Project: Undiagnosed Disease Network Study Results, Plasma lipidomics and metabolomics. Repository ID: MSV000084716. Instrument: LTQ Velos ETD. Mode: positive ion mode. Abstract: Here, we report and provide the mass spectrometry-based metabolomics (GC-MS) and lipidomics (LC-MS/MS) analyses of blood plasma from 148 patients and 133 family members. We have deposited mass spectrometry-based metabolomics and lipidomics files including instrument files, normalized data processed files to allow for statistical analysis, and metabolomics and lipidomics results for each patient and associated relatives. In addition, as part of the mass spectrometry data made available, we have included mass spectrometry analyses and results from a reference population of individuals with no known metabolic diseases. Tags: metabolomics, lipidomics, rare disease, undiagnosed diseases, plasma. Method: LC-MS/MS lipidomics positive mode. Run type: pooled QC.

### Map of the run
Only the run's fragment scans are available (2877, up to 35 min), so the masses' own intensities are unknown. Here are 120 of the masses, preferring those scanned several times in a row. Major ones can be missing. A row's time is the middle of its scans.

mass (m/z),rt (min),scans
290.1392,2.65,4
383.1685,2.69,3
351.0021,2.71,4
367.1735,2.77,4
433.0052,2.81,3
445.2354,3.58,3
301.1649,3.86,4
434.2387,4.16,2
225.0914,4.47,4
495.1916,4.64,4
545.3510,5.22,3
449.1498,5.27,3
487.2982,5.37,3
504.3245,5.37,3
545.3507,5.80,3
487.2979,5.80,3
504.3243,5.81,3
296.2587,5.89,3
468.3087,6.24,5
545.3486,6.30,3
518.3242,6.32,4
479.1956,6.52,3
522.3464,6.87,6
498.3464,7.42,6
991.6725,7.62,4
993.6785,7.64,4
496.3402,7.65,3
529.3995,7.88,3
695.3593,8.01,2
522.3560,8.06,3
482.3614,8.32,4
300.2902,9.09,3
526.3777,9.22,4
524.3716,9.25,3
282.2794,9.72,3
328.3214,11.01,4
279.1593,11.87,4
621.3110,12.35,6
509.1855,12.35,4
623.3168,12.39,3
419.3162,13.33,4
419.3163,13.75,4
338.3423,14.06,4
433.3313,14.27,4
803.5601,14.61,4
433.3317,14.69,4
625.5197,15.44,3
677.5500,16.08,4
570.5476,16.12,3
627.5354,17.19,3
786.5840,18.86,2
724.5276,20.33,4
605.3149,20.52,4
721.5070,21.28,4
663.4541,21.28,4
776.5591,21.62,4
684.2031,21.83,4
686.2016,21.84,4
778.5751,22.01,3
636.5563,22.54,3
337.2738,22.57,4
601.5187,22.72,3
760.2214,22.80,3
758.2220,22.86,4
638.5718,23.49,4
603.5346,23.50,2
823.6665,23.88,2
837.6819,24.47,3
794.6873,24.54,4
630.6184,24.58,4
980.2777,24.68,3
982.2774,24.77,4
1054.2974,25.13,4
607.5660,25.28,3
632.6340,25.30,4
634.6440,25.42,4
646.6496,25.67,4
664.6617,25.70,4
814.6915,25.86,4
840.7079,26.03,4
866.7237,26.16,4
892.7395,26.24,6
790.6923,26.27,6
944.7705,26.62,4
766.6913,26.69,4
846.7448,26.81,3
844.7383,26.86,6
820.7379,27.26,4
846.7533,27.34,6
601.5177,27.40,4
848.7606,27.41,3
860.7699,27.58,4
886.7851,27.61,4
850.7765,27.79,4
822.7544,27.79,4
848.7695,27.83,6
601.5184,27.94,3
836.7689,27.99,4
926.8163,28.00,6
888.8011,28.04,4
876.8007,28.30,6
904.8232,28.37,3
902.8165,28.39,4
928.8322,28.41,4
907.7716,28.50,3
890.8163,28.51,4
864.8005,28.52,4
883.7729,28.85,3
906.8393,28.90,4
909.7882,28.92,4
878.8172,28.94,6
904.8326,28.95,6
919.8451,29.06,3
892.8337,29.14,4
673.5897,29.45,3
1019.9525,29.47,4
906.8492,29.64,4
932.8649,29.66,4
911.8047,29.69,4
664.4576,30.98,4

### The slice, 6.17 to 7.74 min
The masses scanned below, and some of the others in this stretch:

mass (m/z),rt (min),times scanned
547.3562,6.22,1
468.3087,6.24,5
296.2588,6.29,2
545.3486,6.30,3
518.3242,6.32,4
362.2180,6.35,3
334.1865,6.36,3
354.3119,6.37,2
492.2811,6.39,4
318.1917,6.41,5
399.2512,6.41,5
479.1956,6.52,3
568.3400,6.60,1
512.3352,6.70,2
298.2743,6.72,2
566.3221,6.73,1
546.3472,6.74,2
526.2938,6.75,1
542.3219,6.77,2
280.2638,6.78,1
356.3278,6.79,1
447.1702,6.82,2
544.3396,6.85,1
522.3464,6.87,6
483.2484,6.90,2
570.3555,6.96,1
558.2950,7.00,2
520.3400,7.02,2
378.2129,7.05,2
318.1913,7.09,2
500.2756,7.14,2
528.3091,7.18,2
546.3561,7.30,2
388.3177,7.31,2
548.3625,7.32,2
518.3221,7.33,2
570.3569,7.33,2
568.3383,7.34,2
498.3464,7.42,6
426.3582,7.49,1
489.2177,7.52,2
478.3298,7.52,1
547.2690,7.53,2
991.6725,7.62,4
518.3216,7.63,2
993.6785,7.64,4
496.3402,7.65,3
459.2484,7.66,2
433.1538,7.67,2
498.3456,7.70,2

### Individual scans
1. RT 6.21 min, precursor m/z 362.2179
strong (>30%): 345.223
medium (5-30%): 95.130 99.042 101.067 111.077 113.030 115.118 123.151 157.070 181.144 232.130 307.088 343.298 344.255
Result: Ion formula C17H32NO7+; adduct and structure open. This scan alone may not settle the call.

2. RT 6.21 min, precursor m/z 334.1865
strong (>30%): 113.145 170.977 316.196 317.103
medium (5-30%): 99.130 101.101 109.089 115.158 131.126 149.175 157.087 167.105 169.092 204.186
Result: Ion formula probably C15H28NO7+. This scan alone may not settle the call. Much of the strong signal is not assigned to this ion.

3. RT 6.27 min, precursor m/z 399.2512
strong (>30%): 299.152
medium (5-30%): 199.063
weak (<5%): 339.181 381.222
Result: Ion formula C18H40O7P+; adduct and structure open. This scan alone may not settle the call. Much of the strong signal is not assigned to this ion.

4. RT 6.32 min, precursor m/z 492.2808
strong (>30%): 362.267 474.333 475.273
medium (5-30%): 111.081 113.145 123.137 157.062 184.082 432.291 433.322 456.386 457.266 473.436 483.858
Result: Ion formula C23H42NO10+; adduct and structure open. This scan alone may not settle the call.

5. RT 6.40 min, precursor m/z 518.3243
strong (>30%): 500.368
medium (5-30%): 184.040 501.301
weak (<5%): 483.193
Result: Ion formula C26H49NO7P+; adduct and structure open. This scan alone may not settle the call. Much of the strong signal is not assigned to this ion.

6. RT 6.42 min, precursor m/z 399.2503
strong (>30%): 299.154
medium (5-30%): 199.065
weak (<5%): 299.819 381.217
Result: Ion formula C18H40O7P+; adduct and structure open. This scan alone may not settle the call. Much of the strong signal is not assigned to this ion.

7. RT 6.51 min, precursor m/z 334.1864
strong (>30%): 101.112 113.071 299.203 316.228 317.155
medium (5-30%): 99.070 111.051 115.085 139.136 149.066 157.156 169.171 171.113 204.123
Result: Ion formula C15H28NO7+; adduct and structure open. This scan alone may not settle the call.

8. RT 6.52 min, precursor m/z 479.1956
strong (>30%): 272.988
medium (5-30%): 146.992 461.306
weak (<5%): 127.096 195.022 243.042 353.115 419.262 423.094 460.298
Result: Ion formula probably C21H37O8P2+. This scan alone may not settle the call. Much of the strong signal is not assigned to this ion.

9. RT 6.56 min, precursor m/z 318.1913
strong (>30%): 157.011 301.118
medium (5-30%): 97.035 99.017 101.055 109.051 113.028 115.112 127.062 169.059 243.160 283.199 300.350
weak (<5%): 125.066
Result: Ion formula C15H28NO6+; adduct and structure open. This scan alone may not settle the call. Much of the strong signal is not assigned to this ion.

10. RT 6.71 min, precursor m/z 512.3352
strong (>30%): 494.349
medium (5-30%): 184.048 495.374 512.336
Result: Ion formula C24H51NO8P+; adduct and structure open. This scan alone may not settle the call. Much of the strong signal is not assigned to this ion.

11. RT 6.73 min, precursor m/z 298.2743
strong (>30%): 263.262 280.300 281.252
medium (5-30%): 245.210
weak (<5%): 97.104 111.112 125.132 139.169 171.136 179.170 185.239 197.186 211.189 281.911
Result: Ion formula probably C18H36NO2+.

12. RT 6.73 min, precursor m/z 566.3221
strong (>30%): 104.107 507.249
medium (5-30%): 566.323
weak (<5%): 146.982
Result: Probably LPC 20:4, C28H50NO7P, as [M+Na]+. (p = 0.89).
Assigned peaks:
- 566.323 C28H50NNaO7P+ (precursor)
- 507.249 C25H41NaO7P+
- 146.982 C2H5NaO4P+
- 104.107 C5H14NO+

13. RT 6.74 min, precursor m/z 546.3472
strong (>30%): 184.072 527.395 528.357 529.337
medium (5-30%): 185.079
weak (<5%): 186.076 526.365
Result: Ion formula probably C28H51NO7P+. The selected precursor is its M+2 isotope peak.

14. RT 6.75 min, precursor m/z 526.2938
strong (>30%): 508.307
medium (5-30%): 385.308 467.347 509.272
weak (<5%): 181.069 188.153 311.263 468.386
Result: Ion formula probably C30H36N7O2+. This scan alone may not settle the call.

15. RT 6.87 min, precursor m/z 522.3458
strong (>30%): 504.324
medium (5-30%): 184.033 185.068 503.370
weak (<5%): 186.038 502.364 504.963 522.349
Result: Ion formula probably C26H51NO7P+. The selected precursor is its M+2 isotope peak.

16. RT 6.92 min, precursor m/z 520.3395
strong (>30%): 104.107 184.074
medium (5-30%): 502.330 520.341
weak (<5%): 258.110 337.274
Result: [M+H]+ of LPC 18:2, C26H50NO7P (rule-based lipid annotation).
Assigned peaks:
- 520.341 C26H51NO7P+ (precursor)
- 502.330 C26H49NO6P+
- 184.074 C5H15NO4P+
- 104.107 C5H14NO+

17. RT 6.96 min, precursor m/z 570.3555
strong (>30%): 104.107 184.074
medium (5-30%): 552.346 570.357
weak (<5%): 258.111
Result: [M+H]+ of LPC 22:5, C30H52NO7P (rule-based lipid annotation).
Assigned peaks:
- 570.357 C30H53NO7P+ (precursor)
- 552.346 C30H51NO6P+
- 184.074 C5H15NO4P+
- 104.107 C5H14NO+

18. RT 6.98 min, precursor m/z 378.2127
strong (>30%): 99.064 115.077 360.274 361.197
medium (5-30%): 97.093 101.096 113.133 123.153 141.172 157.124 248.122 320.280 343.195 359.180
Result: Ion formula probably C17H32NO8+. This scan alone may not settle the call.

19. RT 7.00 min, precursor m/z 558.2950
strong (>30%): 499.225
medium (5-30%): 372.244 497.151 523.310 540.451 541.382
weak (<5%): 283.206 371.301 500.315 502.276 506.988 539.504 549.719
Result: Appears at about the same time as scan 16, and together they fit one molecule, C26H50NO7P, as [M+H]+ there and [M+K]+ here. Tentatively the lipid LPC 18:2 (C26H50NO7P, [M+K]+). This ion alone may not settle the call. (p = 0.60).
Assigned peaks:
- 499.225 C23H41KO7P+

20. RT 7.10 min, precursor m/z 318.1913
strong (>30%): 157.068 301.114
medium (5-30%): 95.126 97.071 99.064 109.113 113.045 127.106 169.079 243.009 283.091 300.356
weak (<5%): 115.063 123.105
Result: Ion formula C15H28NO6+; adduct and structure open. This scan alone may not settle the call. Much of the strong signal is not assigned to this ion.

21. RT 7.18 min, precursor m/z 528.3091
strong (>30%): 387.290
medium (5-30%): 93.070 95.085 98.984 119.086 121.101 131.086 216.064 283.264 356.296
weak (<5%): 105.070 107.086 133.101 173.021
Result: LPE 22:5, C27H46NO7P, [M+H]+; lysophosphatidylethanolamine by its class-specific fragments.
Assigned peaks:
- 387.290 C25H39O3+
- 356.296 C24H38NO+
- 283.264 C18H35O2+
- 216.064 C5H15NO6P+
- 173.021 C3H10O6P+
- 133.101 C10H13+
- 131.086 C10H11+
- 121.101 C9H13+
- 119.086 C9H11+
- 107.086 C8H11+
- 105.070 C8H9+
- 98.984 H4O4P+
- 95.085 C7H11+
- 93.070 C7H9+

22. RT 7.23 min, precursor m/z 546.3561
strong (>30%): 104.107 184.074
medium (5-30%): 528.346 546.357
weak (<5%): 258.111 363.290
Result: [M+H]+ of LPC 20:3, C28H52NO7P (rule-based lipid annotation).
Assigned peaks:
- 546.357 C28H53NO7P+ (precursor)
- 528.346 C28H51NO6P+
- 184.074 C5H15NO4P+
- 104.107 C5H14NO+

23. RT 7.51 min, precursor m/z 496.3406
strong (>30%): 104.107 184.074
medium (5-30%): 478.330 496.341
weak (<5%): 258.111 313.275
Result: [M+H]+ of LPC 16:0, C24H50NO7P (rule-based lipid annotation).
Assigned peaks:
- 496.341 C24H51NO7P+ (precursor)
- 478.330 C24H49NO6P+
- 184.074 C5H15NO4P+
- 104.107 C5H14NO+

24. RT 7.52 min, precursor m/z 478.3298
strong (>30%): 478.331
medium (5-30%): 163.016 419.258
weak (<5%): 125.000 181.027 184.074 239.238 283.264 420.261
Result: Ion formula C24H49NO6P+; adduct and structure open. (p = 0.99). Class: Glycerophospholipids.
Assigned peaks:
- 478.331 C24H49NO6P+ (precursor)
- 419.258 C21H40O6P+
- 283.264 C18H35O2+
- 184.074 C5H15NO4P+
- 181.027 C5H10O5P+
- 163.016 C5H8O4P+
- 125.000 C2H6O4P+

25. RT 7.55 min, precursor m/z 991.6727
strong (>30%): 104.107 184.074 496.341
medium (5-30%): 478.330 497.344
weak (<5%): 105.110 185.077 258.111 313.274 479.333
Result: Elutes with scan 23, and the two masses fit one molecule, C24H50NO7P, as [M+H]+ there and [2M+H]+ here. The ion is then C48H101N2O14P2+.
Assigned peaks:
- 184.074 C5H15NO4P+
- 104.107 C5H14NO+

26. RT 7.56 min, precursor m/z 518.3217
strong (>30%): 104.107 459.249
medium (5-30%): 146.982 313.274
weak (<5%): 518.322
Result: Appears at about the same time as scan 23, and the two masses fit one molecule, C24H50NO7P, as [M+H]+ there and [M+Na]+ here. Probably LPC 16:0, C24H50NO7P, as [M+Na]+. (p = 0.73).
Assigned peaks:
- 518.322 C24H50NNaO7P+ (precursor)
- 459.249 C21H41NaO7P+
- 313.274 C19H37O3+
- 146.982 C2H5NaO4P+
- 104.107 C5H14NO+

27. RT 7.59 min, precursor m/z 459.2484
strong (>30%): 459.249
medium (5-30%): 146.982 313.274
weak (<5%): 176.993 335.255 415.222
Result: Tentatively C=COP(=O)(O)OCC(O)COC(=O)CCCCCCCCCCCCCCC or a related isomer (C21H41O7P, [M+Na]+). (p = 0.51). Class: Glycerophospholipids.
Assigned peaks:
- 459.249 C21H41NaO7P+ (precursor)
- 415.222 C19H37NaO6P+
- 313.274 C19H37O3+
- 146.982 C2H5NaO4P+
Possible structures for C21H41O7P [M+Na]+ (probability):
- C=COP(=O)(O)OCC(O)COC(=O)CCCCCCCCCCCCCCC, p=0.25
- CCCCCCCCCCCCCCCC(=O)OCC(O)COP1(=O)OCCO1 (in silico), p=0.10
- other, p=0.65

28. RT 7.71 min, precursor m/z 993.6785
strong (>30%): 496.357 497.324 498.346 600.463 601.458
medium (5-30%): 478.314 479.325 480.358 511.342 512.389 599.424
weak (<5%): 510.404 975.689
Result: Ion formula probably C48H101N2O14P2+. The selected precursor is its M+2 isotope peak. (p = 0.88)

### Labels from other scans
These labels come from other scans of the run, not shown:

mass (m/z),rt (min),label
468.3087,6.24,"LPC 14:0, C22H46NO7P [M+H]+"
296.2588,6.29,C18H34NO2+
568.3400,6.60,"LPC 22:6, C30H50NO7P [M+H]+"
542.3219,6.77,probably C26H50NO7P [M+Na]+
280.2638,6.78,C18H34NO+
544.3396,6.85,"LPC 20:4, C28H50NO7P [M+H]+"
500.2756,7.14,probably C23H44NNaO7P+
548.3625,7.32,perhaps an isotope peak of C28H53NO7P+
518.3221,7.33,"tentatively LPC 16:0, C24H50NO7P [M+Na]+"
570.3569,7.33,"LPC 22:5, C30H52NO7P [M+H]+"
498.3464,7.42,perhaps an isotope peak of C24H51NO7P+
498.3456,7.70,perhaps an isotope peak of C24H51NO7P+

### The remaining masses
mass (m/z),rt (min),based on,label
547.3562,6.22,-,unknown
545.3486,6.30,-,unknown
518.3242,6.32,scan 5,probably C26H49NO7P+ (the spectrum may be mixed)
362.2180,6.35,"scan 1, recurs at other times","probably C17H32NO7+ (perhaps background, or a peak's tail)"
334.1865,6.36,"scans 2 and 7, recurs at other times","tentatively C15H28NO7+ (the spectrum may be mixed) (perhaps background, or a peak's tail)"
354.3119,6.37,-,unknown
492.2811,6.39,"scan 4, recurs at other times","probably C23H42NO10+ (perhaps background, or a peak's tail)"
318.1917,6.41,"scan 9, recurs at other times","probably C15H28NO6+ (the spectrum may be mixed) (perhaps background, or a peak's tail)"
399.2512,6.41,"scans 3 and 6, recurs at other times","probably C18H40O7P+ (the spectrum may be mixed) (perhaps background, or a peak's tail)"
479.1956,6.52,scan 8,tentatively C21H37O8P2+ (the spectrum may be mixed)
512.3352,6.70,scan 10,probably C24H51NO8P+ (the spectrum may be mixed)
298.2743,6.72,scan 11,tentatively C18H36NO2+
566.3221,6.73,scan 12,"likely LPC 20:4, C28H50NO7P [M+Na]+"
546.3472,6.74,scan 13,perhaps an isotope peak of C28H51NO7P+
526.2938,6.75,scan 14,tentatively C30H36N7O2+
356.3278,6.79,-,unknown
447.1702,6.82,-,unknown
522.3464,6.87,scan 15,perhaps an isotope peak of C26H51NO7P+
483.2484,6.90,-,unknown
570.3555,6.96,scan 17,"LPC 22:5, C30H52NO7P [M+H]+"
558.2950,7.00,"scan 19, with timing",probably [M+K]+ of the molecule that gives 520.3400 (LPC 18:2)
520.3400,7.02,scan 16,"LPC 18:2, C26H50NO7P [M+H]+"
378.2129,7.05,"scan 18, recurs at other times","tentatively C17H32NO8+ (perhaps background, or a peak's tail)"
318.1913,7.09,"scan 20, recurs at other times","probably C15H28NO6+ (the spectrum may be mixed) (perhaps background, or a peak's tail)"
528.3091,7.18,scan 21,"LPE 22:5, C27H46NO7P [M+H]+"
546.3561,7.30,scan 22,"LPC 20:3, C28H52NO7P [M+H]+"
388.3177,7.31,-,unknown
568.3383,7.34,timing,probably [M+Na]+ of the molecule that gives 546.3561 (LPC 20:3)
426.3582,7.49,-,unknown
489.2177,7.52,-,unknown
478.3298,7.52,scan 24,C24H49NO6P+
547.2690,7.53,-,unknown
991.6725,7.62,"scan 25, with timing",probably [2M+H]+ of the molecule that gives 496.3402 (LPC 16:0)
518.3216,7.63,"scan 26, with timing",probably [M+Na]+ of the molecule that gives 496.3402 (LPC 16:0)
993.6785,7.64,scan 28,perhaps an isotope peak of C48H101N2O14P2+
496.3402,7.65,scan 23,"LPC 16:0, C24H50NO7P [M+H]+"
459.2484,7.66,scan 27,"tentatively C=COP(=O)(O)OCC(O)COC(=O)CCCCCCCCCCCCCCC or an isomer, C21H41O7P [M+Na]+"
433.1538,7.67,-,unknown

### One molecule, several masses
- At 7.02 min, 2 masses probably come from one molecule, LPC 18:2 (C26H50NO7P): 520.3400 [M+H]+ and 558.2950 [M+K]+.
- At 7.30 min, 2 masses probably come from one molecule, LPC 20:3 (C28H52NO7P): 546.3561 [M+H]+ and 568.3383 [M+Na]+.
- At 7.65 min, 3 masses probably come from one molecule, LPC 16:0 (C24H50NO7P): 496.3402 [M+H]+, 518.3216 [M+Na]+ and 991.6725 [2M+H]+.